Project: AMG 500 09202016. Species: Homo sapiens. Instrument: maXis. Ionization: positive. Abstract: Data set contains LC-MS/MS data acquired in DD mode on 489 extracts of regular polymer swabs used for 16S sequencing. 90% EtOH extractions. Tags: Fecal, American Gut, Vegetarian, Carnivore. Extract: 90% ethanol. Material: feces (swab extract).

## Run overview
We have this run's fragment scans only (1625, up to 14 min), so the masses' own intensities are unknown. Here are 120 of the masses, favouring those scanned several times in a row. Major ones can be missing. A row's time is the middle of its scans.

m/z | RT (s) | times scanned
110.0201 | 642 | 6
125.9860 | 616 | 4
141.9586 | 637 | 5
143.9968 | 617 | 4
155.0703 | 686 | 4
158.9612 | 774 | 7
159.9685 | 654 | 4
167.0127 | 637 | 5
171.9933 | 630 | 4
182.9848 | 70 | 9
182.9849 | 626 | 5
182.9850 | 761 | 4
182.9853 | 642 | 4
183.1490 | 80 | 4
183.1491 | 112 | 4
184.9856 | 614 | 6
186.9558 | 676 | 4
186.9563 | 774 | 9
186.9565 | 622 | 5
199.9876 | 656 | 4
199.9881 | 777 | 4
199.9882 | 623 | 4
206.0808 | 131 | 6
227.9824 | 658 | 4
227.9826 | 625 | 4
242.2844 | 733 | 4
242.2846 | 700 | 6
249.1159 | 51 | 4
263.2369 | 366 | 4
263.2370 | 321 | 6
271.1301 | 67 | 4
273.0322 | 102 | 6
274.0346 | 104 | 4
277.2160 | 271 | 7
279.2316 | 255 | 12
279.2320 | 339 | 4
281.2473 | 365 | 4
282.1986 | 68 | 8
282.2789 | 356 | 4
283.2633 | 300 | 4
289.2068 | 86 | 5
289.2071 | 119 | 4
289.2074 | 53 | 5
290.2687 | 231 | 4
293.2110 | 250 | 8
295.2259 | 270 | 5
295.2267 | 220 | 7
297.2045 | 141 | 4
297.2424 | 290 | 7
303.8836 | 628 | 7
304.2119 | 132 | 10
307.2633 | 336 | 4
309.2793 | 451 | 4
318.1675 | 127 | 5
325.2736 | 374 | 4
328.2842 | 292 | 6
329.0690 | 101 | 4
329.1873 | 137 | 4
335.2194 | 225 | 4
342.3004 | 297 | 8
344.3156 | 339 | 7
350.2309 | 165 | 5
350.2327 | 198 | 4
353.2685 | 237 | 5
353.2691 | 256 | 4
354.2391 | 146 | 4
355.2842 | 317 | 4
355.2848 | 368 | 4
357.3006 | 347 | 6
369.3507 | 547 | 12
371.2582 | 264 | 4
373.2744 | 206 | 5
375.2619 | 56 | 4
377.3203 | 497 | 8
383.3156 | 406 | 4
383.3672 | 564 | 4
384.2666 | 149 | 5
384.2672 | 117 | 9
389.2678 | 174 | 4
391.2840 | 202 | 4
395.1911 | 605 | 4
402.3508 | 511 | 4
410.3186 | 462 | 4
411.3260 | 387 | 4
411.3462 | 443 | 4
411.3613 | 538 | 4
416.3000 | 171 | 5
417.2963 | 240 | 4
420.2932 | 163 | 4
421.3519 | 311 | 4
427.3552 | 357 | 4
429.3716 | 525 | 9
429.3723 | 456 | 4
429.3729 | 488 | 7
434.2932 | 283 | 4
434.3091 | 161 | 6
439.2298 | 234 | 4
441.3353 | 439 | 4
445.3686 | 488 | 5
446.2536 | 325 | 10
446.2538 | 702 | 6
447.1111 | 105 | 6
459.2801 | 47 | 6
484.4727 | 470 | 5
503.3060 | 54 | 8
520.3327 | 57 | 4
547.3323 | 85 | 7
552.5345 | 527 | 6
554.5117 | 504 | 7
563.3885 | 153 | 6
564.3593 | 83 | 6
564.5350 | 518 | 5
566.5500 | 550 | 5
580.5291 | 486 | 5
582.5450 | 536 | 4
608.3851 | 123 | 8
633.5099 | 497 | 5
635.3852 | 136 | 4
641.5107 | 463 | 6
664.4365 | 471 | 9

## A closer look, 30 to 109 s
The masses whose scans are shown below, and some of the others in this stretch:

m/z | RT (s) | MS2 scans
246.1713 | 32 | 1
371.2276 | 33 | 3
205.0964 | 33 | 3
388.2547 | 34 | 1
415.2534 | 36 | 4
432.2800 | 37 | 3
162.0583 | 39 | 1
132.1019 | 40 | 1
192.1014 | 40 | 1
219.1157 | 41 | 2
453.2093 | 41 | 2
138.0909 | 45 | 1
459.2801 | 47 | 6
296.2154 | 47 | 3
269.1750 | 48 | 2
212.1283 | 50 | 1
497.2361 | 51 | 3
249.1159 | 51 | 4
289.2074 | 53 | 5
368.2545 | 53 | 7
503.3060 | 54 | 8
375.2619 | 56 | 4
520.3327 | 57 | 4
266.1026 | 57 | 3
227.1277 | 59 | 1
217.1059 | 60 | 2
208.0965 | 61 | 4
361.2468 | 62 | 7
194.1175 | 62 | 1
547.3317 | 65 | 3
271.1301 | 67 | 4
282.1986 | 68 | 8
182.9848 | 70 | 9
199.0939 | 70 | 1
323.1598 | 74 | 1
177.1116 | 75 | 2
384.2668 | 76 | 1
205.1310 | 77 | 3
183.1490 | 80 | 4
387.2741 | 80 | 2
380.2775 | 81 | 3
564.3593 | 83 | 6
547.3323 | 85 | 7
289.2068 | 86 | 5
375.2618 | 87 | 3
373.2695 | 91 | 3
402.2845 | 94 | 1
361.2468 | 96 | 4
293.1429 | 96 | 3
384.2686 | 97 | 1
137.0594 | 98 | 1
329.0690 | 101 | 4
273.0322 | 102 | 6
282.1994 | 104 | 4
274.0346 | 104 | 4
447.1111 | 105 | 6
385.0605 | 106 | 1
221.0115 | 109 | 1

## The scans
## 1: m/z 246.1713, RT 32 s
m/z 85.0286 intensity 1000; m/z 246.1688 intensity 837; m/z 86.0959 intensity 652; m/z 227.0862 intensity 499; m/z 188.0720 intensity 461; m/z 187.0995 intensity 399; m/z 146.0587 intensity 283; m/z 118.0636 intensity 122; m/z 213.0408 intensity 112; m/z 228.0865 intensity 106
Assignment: Fragments with one fitting formula: 86.0959 C5H12N+, 85.0286 C4H5O2+.

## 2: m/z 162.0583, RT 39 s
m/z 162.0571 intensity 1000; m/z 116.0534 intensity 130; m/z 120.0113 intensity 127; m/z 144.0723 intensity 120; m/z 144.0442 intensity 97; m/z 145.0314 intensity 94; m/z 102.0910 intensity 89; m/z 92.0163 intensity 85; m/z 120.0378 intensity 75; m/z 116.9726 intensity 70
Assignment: Ion C6H12NO2S+, likely [M+H]+ of C6H11NO2S; structure open.

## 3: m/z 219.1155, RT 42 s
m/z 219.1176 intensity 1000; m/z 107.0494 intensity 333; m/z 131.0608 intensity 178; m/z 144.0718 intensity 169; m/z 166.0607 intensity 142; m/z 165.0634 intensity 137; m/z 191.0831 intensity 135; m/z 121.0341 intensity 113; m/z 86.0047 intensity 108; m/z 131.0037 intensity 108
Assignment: Mass differences fit C2H4 to 191.0831.

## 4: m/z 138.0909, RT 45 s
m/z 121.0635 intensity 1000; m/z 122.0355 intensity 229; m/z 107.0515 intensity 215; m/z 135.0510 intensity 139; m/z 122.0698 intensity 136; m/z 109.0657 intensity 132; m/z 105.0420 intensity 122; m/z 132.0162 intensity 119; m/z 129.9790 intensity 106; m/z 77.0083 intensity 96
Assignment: Composition C8H12NO+; not identified further. Estimated probability 0.94.
Peaks:
  121.0635 C8H9O+ loss of NH3
  109.0657 C7H9O+ loss of CH3N

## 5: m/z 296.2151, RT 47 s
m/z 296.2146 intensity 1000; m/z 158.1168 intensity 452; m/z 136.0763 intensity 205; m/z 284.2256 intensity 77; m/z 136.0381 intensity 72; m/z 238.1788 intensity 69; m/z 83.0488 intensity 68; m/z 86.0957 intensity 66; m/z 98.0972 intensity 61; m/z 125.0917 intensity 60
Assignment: Fragments with one fitting formula: 98.0972 C6H12N+, 86.0957 C5H12N+.

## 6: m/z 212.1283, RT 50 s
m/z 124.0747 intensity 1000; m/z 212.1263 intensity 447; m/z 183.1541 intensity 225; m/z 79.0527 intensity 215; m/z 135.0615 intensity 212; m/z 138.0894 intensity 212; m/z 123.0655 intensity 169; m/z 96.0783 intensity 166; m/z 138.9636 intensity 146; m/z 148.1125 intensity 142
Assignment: Composition C11H18NO3+; not identified further.

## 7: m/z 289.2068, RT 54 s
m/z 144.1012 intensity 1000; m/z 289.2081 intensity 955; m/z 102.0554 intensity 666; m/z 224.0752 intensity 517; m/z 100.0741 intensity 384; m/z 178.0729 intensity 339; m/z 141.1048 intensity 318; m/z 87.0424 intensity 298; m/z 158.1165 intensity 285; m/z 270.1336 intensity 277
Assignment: Unassigned.

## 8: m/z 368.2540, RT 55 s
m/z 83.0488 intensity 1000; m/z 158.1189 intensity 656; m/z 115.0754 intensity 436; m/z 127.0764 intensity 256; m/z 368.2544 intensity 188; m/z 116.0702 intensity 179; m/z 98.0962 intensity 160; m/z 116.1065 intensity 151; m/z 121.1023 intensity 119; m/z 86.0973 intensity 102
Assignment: Tentative composition C19H34N3O4+. Estimated probability 0.54.
Peaks:
  368.2544 precursor
  116.1065 C6H14NO+
  116.0702 C5H10NO2+
  115.0754 C6H11O2+
  98.0962 C6H12N+
  86.0973 C5H12N+
  83.0488 C5H7O+

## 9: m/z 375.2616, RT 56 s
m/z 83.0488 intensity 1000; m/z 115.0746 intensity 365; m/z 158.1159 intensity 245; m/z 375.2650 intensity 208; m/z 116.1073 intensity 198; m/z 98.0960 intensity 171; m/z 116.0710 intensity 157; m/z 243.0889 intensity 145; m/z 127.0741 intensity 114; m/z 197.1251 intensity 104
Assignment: Tentative formulas, best first: C22H35N2O3+ 0.10. Fragments with one fitting formula: 116.1073 C6H14NO+, 116.0710 C5H10NO2+, 98.0960 C6H12N+.

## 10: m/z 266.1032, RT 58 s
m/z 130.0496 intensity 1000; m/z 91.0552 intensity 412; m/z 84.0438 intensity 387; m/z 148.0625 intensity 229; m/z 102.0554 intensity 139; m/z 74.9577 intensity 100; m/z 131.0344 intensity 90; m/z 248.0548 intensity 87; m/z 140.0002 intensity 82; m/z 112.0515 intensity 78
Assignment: Ion C13H16NO5+, likely [M+H]+ of C13H15NO5; structure open. Estimated probability 0.82. Class: Carboxylic acids and derivatives.
Chance of each structure for C13H15NO5 [M+H]+:
  N-Phenylacetylglutamic acid, O=C(O)CCC(NC(=O)Cc1ccccc1)C(=O)O, p=0.23
  not listed, p=0.77
Peaks:
  131.0344 C5H7O4+
  130.0496 C5H8NO3+
  102.0554 C4H8NO2+
  84.0438 C4H6NO+

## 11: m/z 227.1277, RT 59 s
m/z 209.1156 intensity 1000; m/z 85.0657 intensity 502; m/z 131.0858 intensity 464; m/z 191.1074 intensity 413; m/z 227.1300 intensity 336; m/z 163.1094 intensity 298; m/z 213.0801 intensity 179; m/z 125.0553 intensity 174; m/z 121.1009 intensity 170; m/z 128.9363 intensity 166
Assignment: Ion C12H19O4+, likely [M+H]+ of C12H18O4; structure open. Some main peaks are unassigned, so the spectrum may be mixed.

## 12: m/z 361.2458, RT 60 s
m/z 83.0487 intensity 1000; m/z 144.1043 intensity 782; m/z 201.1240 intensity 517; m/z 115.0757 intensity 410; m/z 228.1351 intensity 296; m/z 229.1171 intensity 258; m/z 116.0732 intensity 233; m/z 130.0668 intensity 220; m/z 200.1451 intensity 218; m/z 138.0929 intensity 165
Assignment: Fragments with one fitting formula: 115.0757 C6H11O2+.

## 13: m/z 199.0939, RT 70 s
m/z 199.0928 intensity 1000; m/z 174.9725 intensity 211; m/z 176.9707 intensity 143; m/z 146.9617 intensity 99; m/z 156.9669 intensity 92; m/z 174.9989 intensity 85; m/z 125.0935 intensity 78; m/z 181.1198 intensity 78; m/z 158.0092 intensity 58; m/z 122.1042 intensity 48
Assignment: Mass differences fit C2H2O3 to 125.0935.

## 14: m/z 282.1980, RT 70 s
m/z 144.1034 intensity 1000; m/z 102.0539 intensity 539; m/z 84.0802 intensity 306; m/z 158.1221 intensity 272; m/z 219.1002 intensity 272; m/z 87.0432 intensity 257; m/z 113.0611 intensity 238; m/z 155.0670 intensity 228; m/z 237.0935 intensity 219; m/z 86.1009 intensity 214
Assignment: Fragments with one fitting formula: 84.0802 C5H10N+. Commonly read as 84.0802 (lysine or pipecolate immonium), though other structures fit.

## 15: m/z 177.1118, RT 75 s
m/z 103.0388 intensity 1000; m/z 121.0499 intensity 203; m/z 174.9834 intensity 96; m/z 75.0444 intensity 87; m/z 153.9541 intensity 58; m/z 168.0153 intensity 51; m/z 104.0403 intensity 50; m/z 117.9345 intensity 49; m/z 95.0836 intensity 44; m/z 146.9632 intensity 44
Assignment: Ion C8H17O4+, likely [M+H]+ of C8H16O4; structure open. This scan alone may not settle the call. Estimated probability 0.79.
Chance of each structure for C8H16O4 [M+H]+:
  (2-butoxyethoxy)acetic acid, CCCCOCCOCC(=O)O, p=0.13
  not listed, p=0.87
Peaks:
  121.0499 C4H9O4+ loss of C4H8
  103.0388 C4H7O3+ loss of C4H10O
  75.0444 C3H7O2+

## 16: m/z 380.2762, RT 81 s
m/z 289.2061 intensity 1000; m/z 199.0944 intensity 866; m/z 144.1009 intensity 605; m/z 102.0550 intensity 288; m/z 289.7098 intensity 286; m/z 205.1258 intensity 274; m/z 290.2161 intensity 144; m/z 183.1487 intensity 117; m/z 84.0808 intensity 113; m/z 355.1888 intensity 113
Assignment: Tentative composition C22H38NO4+. This scan alone may not settle the call.

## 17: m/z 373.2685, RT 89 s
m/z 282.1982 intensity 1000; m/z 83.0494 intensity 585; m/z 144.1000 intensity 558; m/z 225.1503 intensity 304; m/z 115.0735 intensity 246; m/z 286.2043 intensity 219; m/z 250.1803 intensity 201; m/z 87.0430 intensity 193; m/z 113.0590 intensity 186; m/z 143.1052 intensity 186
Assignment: Fragments with one fitting formula: 87.0430 C4H7O2+, 83.0494 C5H7O+.

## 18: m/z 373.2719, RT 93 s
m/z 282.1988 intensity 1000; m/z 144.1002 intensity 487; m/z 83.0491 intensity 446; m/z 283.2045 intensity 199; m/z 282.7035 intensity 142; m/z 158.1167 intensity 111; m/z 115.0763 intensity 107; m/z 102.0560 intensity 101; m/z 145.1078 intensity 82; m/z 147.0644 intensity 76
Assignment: No annotation.

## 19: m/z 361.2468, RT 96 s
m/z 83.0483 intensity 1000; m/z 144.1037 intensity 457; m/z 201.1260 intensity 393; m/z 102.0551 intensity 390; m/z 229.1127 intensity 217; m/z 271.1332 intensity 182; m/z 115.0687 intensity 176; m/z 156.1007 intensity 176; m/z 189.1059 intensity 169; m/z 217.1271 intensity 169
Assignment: Fragments with one fitting formula: 102.0551 C4H8NO2+.

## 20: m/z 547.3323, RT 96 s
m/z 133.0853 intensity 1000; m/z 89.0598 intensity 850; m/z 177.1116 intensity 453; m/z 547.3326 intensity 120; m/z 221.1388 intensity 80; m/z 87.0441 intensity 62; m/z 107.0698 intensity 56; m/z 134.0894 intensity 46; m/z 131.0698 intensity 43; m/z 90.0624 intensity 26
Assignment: [M+H]+ of C24H50O13; best candidate, uncertain: dodecaethylene glycol, OCCOCCOCCOCCOCCOCCOCCOCCOCCOCCOCCOCCO. Estimated probability 0.70. Class: Organooxygen compounds.
Chance of each structure for C24H50O13 [M+H]+:
  dodecaethylene glycol, OCCOCCOCCOCCOCCOCCOCCOCCOCCOCCOCCOCCO, p=0.70
  not listed, p=0.30
Peaks:
  547.3326 precursor
  221.1388 C10H21O5+
  177.1116 C8H17O4+
  133.0853 C6H13O3+
  131.0698 C6H11O3+
  107.0698 C4H11O3+
  89.0598 C4H9O2+
  87.0441 C4H7O2+

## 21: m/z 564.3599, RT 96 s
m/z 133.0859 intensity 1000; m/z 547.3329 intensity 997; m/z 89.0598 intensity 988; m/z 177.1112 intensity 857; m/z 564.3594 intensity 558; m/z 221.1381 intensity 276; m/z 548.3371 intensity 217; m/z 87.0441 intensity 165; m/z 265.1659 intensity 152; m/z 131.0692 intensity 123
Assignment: Appears at about the same time as scan 20, and together they fit one molecule, C24H50O13, as [M+H]+ there and [M+NH4]+ here. Tentative: dodecaethylene glycol (C24H50O13, [M+NH4]+), OCCOCCOCCOCCOCCOCCOCCOCCOCCOCCOCCOCCO, or a close isomer. Belongs to Organic oxygen compounds > Organooxygen compounds.
Peaks:
  564.3594 precursor
  547.3329 C24H51O13+ loss of NH3
  221.1381 C10H21O5+
  177.1112 C8H17O4+
  133.0859 C6H13O3+
  131.0692 C6H11O3+
  89.0598 C4H9O2+
  87.0441 C4H7O2+

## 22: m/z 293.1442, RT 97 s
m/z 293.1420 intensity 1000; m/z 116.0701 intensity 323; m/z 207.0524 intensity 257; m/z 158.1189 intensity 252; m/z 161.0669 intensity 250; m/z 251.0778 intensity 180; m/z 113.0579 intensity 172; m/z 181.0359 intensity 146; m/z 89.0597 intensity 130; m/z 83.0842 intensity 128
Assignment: Fragments with one fitting formula: 116.0701 C5H10NO2+, 89.0597 C4H9O2+, 83.0842 C6H11+. Commonly read as 89.0597 (polyethylene glycol unit), though other structures fit.

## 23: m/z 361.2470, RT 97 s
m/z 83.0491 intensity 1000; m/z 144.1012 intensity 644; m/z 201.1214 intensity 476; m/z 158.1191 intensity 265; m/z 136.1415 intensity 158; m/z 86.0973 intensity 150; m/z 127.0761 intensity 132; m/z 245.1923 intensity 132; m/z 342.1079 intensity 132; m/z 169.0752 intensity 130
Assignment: Fragments with one fitting formula: 127.0761 C7H11O2+, 86.0973 C5H12N+. Commonly read as 86.0973 (leucine or isoleucine immonium), though other structures fit.

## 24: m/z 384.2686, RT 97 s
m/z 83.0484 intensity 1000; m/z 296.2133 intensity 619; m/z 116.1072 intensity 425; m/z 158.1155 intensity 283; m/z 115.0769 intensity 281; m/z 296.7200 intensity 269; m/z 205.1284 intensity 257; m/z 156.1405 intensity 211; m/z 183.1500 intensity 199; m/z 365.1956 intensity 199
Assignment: Fragments with one fitting formula: 116.1072 C6H14NO+.

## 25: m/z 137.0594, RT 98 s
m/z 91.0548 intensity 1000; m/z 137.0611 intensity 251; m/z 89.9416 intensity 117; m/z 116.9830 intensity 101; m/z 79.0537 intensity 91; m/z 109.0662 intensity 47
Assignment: Ion C8H9O2+, likely [M+H]+ of C8H8O2; structure open. Estimated probability 0.92.
Chance of each structure for C8H8O2 [M+H]+:
  Phenylacetic acid, O=C(O)Cc1ccccc1, p=0.27
  Anisaldehyde, COc1ccc(C=O)cc1, p=0.03
  not listed, p=0.70
Peaks:
  91.0548 C7H7+ loss of CH2O2
  79.0537 C6H7+ loss of C2H2O2

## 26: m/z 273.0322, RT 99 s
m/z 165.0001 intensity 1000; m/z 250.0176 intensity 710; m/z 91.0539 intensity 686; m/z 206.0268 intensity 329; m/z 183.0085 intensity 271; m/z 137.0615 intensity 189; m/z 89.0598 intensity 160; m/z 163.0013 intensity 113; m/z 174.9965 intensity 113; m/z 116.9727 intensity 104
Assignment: Tentative composition C13H9N2O3S+.

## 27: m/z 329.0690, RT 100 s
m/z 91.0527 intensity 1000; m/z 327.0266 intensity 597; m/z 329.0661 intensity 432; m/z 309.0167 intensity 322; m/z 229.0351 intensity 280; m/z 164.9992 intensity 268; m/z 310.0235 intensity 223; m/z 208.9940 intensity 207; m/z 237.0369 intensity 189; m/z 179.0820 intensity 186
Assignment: Not annotated.

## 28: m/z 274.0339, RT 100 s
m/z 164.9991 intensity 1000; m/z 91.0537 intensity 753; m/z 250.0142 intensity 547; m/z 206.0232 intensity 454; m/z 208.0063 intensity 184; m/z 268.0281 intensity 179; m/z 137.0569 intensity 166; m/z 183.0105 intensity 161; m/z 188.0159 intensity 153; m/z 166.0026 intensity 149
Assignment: Likely iron adduct ion: FeC7H17NO5Na+. Estimated probability 0.70.

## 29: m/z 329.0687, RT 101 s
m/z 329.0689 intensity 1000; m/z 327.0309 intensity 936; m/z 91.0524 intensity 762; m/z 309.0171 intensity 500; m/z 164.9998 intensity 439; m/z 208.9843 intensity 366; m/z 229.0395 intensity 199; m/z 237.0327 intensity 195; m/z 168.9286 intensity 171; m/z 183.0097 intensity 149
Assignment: Mass differences fit C6H10O4 to 183.0097.

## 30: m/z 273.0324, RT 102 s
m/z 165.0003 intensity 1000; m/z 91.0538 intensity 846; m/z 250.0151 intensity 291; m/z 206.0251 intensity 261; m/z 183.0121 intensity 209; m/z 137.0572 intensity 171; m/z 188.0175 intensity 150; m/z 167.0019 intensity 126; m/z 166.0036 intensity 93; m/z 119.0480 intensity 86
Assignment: Tentative composition C13H9N2O3S+.

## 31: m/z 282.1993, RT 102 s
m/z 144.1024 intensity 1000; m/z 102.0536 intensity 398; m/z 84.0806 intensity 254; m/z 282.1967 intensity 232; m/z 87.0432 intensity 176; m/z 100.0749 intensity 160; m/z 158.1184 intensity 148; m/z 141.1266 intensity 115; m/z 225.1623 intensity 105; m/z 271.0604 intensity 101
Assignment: Fragments with one fitting formula: 84.0806 C5H10N+. Commonly read as 84.0806 (lysine or pipecolate immonium), though other structures fit.

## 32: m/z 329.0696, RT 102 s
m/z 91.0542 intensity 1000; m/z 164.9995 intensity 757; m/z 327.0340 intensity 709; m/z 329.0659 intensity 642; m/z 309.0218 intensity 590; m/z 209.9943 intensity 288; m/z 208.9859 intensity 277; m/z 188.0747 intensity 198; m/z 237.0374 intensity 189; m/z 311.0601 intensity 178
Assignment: Mass differences fit H2O to 311.0601. Fragments with one fitting formula: 91.0542 C7H7+. Commonly read as 91.0542 (benzyl or tropylium), though other structures fit.

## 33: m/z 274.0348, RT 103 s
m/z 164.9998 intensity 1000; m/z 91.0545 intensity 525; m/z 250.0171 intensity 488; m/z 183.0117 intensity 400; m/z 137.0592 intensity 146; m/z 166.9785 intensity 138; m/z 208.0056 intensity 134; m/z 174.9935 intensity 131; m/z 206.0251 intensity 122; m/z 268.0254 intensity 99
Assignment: Likely iron adduct ion: FeC7H17NO5Na+. Estimated probability 0.70.

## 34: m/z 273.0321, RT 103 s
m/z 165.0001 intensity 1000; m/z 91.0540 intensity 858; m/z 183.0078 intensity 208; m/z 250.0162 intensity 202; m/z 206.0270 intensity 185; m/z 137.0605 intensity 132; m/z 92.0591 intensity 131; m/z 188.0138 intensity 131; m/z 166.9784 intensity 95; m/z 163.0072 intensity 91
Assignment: Tentative composition C13H9N2O3S+. Estimated probability 0.55.
Peaks:
  206.0270 C10H8NO2S+ loss of C3HNO
  165.0001 C8H5O2S+

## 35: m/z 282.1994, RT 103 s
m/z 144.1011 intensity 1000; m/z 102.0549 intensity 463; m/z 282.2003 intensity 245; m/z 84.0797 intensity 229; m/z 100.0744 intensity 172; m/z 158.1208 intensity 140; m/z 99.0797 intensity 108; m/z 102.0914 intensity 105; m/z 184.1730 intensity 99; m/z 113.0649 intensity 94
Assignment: Fragments with one fitting formula: 84.0797 C5H10N+. Commonly read as 84.0797 (lysine or pipecolate immonium), though other structures fit.

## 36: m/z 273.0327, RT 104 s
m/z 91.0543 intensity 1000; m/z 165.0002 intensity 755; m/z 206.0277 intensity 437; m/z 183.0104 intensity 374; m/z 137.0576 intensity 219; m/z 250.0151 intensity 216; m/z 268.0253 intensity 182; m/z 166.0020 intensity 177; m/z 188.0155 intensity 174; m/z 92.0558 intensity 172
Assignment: Tentative composition C13H9N2O3S+.

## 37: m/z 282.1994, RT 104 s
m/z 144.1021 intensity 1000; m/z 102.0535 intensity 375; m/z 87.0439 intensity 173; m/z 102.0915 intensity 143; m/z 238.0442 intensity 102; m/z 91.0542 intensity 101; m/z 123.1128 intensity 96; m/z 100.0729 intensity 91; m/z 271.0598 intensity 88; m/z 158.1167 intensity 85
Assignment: Fragments with one fitting formula: 91.0542 C7H7+.

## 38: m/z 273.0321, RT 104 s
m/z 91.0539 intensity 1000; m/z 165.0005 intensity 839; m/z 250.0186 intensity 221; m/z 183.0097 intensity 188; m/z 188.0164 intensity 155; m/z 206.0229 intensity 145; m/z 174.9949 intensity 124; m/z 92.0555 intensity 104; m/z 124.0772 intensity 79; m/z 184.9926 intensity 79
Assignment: Tentative composition C13H9N2O3S+.

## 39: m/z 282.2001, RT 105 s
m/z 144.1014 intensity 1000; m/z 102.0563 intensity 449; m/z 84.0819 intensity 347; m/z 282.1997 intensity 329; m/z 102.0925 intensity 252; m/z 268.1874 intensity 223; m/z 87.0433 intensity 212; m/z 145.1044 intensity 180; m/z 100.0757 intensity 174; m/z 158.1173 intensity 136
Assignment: Unassigned.

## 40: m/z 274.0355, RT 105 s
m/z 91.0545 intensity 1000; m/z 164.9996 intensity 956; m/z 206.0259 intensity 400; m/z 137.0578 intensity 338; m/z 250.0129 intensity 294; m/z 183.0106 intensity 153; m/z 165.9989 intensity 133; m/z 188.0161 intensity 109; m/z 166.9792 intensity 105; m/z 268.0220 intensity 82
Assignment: Likely iron adduct ion: FeC7H17NO5Na+. Estimated probability 0.70.

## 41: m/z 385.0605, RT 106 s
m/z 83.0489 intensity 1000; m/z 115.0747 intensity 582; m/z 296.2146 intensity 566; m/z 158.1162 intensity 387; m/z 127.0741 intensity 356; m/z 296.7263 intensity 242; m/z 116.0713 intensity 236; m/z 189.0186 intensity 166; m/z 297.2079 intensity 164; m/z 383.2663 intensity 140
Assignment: Fragments with one fitting formula: 116.0713 C5H10NO2+.

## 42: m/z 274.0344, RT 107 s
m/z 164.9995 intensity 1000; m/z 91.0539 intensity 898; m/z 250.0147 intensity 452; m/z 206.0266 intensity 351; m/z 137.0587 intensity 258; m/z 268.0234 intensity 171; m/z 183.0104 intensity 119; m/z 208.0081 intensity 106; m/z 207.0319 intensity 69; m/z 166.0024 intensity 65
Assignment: Likely iron adduct ion: FeC7H17NO5Na+. Estimated probability 0.70.

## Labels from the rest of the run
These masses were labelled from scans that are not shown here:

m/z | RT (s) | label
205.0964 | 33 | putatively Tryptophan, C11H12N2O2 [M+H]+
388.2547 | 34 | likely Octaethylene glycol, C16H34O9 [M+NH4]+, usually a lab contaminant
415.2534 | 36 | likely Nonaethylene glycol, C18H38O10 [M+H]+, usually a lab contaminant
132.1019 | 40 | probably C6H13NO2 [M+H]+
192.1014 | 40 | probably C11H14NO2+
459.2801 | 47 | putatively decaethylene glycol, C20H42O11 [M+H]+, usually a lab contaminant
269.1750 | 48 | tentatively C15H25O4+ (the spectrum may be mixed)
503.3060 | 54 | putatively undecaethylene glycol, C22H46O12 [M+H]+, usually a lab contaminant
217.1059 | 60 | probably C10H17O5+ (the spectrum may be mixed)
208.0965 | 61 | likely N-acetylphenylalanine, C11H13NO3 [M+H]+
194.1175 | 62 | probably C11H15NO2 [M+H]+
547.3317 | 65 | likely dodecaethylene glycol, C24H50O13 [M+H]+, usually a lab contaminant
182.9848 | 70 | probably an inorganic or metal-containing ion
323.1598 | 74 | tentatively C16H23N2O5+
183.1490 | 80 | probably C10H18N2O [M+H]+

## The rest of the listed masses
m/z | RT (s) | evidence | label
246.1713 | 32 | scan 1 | unknown
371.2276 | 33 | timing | probably [M+H]+ of the molecule that gives 388.2547 (likely Octaethylene glycol), usually a lab contaminant
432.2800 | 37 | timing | probably [M+NH4]+ of the molecule that gives 415.2534 (likely Nonaethylene glycol), usually a lab contaminant
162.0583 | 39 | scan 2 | probably C6H11NO2S [M+H]+
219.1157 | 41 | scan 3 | unknown
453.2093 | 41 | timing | probably [M+K]+ of the molecule that gives 415.2534 (likely Nonaethylene glycol), usually a lab contaminant
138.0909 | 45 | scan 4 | C8H12NO+
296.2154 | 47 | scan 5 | unknown
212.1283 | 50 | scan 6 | probably C11H18NO3+
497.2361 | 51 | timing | probably [M+K]+ of the molecule that gives 459.2801 (putatively decaethylene glycol), usually a lab contaminant
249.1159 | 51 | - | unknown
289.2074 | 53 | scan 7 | unknown
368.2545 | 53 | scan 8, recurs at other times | tentatively C19H34N3O4+ (perhaps background, or a peak's tail)
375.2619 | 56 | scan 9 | unknown
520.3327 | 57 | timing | probably [M+NH4]+ of the molecule that gives 503.3060 (putatively undecaethylene glycol), usually a lab contaminant
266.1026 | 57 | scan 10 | probably C13H15NO5 [M+H]+
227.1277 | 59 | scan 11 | probably C12H18O4 [M+H]+ (the spectrum may be mixed)
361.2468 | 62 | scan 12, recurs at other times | unknown (perhaps background, or a peak's tail)
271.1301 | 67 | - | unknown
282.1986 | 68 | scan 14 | unknown
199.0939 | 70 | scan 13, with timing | probably [M+Na]+ of the molecule that gives 177.1116 (C8H16O4)
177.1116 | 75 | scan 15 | probably C8H16O4 [M+H]+
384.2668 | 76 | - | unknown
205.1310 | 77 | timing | probably [M+Na]+ of the molecule that gives 183.1490 (C10H18N2O)
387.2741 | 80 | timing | probably [2M+Na]+ of the molecule that gives 183.1490 (C10H18N2O)
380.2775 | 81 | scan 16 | tentatively C22H38NO4+
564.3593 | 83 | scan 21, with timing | probably [M+NH4]+ of the molecule that gives 547.3323 (tentatively dodecaethylene glycol), usually a lab contaminant
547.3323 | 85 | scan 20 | tentatively dodecaethylene glycol, C24H50O13 [M+H]+, usually a lab contaminant
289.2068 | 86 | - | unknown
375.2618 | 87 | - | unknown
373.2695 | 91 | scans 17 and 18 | unknown
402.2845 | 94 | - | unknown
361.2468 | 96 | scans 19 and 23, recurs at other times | unknown (perhaps background, or a peak's tail)
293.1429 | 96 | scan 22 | unknown
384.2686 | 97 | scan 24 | unknown
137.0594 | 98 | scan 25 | probably C8H8O2 [M+H]+
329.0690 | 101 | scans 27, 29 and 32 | unknown
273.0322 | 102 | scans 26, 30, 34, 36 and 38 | tentatively C13H9N2O3S+
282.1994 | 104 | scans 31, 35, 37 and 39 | unknown
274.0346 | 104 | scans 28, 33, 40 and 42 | probably an iron adduct ion
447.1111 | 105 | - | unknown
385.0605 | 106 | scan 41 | unknown
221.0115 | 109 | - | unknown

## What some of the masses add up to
- At 34 s, 2 masses probably come from one molecule, likely Octaethylene glycol (C16H34O9), usually a lab contaminant: 388.2547 [M+NH4]+ and 371.2276 [M+H]+.
- At 36 s, 3 masses probably come from one molecule, likely Nonaethylene glycol (C18H38O10), usually a lab contaminant: 415.2534 [M+H]+, 432.2800 [M+NH4]+ and 453.2093 [M+K]+.
- At 47 s, 2 masses probably come from one molecule, putatively decaethylene glycol (C20H42O11), usually a lab contaminant: 459.2801 [M+H]+ and 497.2361 [M+K]+.
- At 54 s, 2 masses probably come from one molecule, putatively undecaethylene glycol (C22H46O12), usually a lab contaminant: 503.3060 [M+H]+ and 520.3327 [M+NH4]+.
- At 75 s, 2 masses probably come from one molecule, C8H16O4: 177.1116 [M+H]+ and 199.0939 [M+Na]+.
- At 80 s, 3 masses probably come from one molecule, C10H18N2O: 183.1490 [M+H]+, 205.1310 [M+Na]+ and 387.2741 [2M+Na]+.
- At 85 s, 2 masses probably come from one molecule, tentatively dodecaethylene glycol (C24H50O13), usually a lab contaminant: 547.3323 [M+H]+ and 564.3593 [M+NH4]+.